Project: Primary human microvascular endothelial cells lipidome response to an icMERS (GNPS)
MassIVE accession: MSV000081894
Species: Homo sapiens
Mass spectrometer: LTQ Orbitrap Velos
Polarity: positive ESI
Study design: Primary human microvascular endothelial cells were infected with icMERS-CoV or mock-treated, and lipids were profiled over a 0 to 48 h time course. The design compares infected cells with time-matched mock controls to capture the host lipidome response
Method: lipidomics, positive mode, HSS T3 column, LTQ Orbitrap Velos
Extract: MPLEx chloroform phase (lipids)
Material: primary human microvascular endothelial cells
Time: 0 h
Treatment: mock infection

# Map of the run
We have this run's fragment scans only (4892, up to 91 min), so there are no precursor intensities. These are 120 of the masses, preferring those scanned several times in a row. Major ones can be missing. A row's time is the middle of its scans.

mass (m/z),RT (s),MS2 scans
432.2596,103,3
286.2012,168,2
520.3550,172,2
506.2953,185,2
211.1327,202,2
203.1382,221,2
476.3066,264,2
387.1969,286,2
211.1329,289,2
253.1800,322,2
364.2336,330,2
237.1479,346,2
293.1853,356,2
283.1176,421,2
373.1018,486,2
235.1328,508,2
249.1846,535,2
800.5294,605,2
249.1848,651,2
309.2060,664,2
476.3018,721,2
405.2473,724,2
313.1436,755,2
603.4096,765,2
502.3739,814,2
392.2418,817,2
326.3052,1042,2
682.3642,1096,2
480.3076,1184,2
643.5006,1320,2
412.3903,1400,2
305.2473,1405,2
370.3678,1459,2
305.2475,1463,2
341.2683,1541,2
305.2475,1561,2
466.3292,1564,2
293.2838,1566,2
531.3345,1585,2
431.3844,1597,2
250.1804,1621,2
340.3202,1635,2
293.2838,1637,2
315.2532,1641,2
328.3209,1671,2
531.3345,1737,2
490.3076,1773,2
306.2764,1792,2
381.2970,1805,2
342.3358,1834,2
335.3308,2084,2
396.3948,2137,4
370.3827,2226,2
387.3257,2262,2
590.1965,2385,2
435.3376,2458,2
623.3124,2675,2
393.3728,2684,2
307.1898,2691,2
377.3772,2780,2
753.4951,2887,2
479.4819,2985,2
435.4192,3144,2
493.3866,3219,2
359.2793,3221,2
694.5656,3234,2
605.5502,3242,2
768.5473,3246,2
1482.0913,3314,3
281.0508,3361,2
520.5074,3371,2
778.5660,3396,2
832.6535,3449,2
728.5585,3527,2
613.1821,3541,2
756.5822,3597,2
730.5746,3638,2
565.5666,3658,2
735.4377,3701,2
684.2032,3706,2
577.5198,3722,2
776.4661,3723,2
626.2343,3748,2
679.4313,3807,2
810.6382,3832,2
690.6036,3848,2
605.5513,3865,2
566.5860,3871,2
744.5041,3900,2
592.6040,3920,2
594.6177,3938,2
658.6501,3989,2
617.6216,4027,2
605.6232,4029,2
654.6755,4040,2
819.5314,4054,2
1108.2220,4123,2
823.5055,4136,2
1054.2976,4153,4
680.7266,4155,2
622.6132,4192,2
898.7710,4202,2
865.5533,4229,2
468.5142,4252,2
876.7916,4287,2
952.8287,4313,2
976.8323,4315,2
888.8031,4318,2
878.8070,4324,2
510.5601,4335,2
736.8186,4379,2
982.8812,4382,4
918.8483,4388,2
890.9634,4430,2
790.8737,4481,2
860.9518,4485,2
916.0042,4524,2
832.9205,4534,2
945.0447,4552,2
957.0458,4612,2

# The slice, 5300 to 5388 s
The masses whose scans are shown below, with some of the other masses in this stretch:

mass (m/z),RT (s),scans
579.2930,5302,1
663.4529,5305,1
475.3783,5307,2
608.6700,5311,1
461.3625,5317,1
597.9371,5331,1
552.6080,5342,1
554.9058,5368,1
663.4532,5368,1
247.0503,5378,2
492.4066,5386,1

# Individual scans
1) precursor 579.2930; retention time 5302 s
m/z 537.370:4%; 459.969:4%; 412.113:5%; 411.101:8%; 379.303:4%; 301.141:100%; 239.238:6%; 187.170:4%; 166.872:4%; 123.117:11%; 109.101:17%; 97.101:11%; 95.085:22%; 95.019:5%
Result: Best ion formula, uncertain: C32H44NaO8+. Estimated probability 0.59.
Peak assignments: 95.085 = C7H11+; 97.101 = C7H13+; 109.101 = C8H13+; 123.117 = C9H15+; 239.238 = C16H31O+; 301.141 = C16H22NaO4+

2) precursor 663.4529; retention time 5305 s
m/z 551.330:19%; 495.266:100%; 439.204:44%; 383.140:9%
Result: Putatively Tris(2,4-di-tert-butylphenyl)phosphate (C42H63O4P, [M+H]+): CC(C)(C)c1cc(C(C)(C)C)ccc1OP(=O)(Oc1ccc(C(C)(C)C)cc1C(C)(C)C)Oc1ccc(C(C)(C)C)cc1C(C)(C)C. Belongs to Organic acids and derivatives / Organic phosphoric acids and derivatives.
Peak assignments: 383.140 = C22H24O4P+; 439.204 = C26H32O4P+; 495.266 = C30H40O4P+; 551.330 = C34H48O4P+

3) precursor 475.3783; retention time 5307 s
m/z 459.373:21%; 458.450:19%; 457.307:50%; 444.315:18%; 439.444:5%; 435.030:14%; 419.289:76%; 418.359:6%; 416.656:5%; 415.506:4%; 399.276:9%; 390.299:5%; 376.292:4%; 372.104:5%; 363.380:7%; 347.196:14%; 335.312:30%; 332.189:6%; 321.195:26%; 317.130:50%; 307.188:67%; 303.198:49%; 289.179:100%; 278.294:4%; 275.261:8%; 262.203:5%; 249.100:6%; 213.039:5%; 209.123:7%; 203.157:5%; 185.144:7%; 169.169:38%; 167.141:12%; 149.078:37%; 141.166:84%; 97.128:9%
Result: Best ion formula, uncertain: C30H51O4+. Much of the strong signal is not assigned to this ion.

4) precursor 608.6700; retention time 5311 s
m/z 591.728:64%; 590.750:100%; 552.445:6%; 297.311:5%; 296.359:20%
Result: Best ion formula, uncertain: C41H86NO+.

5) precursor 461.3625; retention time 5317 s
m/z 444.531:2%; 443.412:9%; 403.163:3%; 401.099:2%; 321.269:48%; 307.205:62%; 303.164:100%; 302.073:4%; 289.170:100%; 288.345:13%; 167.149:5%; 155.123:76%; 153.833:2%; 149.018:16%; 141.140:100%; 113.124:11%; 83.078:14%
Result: Best ion formula, uncertain: C29H49O4+. Another ion of the same compound would help confirm this. Much of the strong signal is not assigned to this ion.

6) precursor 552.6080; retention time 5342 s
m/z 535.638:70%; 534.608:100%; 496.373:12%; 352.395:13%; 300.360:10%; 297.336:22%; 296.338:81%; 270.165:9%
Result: Best ion formula, uncertain: C37H78NO+. This scan alone may not settle the call.

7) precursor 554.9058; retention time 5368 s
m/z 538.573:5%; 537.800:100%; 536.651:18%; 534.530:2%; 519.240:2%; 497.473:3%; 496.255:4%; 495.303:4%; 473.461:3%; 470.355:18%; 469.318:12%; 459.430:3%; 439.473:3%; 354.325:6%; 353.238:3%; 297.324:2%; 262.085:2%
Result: Likely inorganic or metal-containing ion. This scan alone may not settle the call. Estimated probability 0.78.

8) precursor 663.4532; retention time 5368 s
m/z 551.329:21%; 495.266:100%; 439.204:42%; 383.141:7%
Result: Tris(2,4-di-tert-butylphenyl)phosphate, C42H63O4P, [M+H]+, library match (level 2). SMILES CC(C)(C)c1ccc(OP(=O)(Oc2ccc(C(C)(C)C)cc2C(C)(C)C)Oc2ccc(C(C)(C)C)cc2C(C)(C)C)c(C(C)(C)C)c1. Belongs to Organic phosphoric acids and derivatives.
Peak assignments: 383.141 = C22H24O4P+; 439.204 = C26H32O4P+; 495.266 = C30H40O4P+; 551.329 = C34H48O4P+

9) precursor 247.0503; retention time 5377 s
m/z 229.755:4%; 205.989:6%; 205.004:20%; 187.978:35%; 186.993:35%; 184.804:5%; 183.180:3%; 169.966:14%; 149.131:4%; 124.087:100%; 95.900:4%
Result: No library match. No confident formula. Mass differences fit C3H6 to 205.004, C3H9N to 187.978. Low-mass fragments fit 124.087 C6H10N3+.

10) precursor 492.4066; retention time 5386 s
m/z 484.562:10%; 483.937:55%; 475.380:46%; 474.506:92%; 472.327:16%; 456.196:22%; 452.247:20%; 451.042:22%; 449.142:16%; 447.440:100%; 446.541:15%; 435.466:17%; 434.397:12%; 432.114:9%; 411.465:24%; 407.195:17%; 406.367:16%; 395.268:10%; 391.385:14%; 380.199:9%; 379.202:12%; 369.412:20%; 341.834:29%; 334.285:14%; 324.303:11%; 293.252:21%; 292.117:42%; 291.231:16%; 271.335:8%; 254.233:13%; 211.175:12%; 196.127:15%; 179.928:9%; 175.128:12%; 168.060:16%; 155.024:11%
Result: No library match. No confident formula. Mass differences fit NH3 to 475.380.

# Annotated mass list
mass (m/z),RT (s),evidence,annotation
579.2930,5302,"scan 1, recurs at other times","tentatively C32H44NaO8+ (perhaps background, or a peak's tail)"
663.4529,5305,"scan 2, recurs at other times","putatively Tris(2,4-di-tert-butylphenyl)phosphate, C42H63O4P [M+H]+, usually a lab contaminant (perhaps background, or a peak's tail)"
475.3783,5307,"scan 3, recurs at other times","tentatively C30H51O4+ (the spectrum may be mixed) (perhaps background, or a peak's tail)"
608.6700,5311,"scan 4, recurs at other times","tentatively C41H86NO+ (perhaps background, or a peak's tail)"
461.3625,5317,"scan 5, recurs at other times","tentatively C29H49O4+ (the spectrum may be mixed) (perhaps background, or a peak's tail)"
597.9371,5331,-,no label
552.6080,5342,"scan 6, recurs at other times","tentatively C37H78NO+ (perhaps background, or a peak's tail)"
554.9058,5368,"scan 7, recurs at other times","probably an inorganic or metal-containing ion (perhaps background, or a peak's tail)"
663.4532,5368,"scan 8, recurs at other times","putatively Tris(2,4-di-tert-butylphenyl)phosphate, C42H63O4P [M+H]+, usually a lab contaminant (perhaps background, or a peak's tail)"
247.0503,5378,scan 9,no label
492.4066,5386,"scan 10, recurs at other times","no label (perhaps background, or a peak's tail)"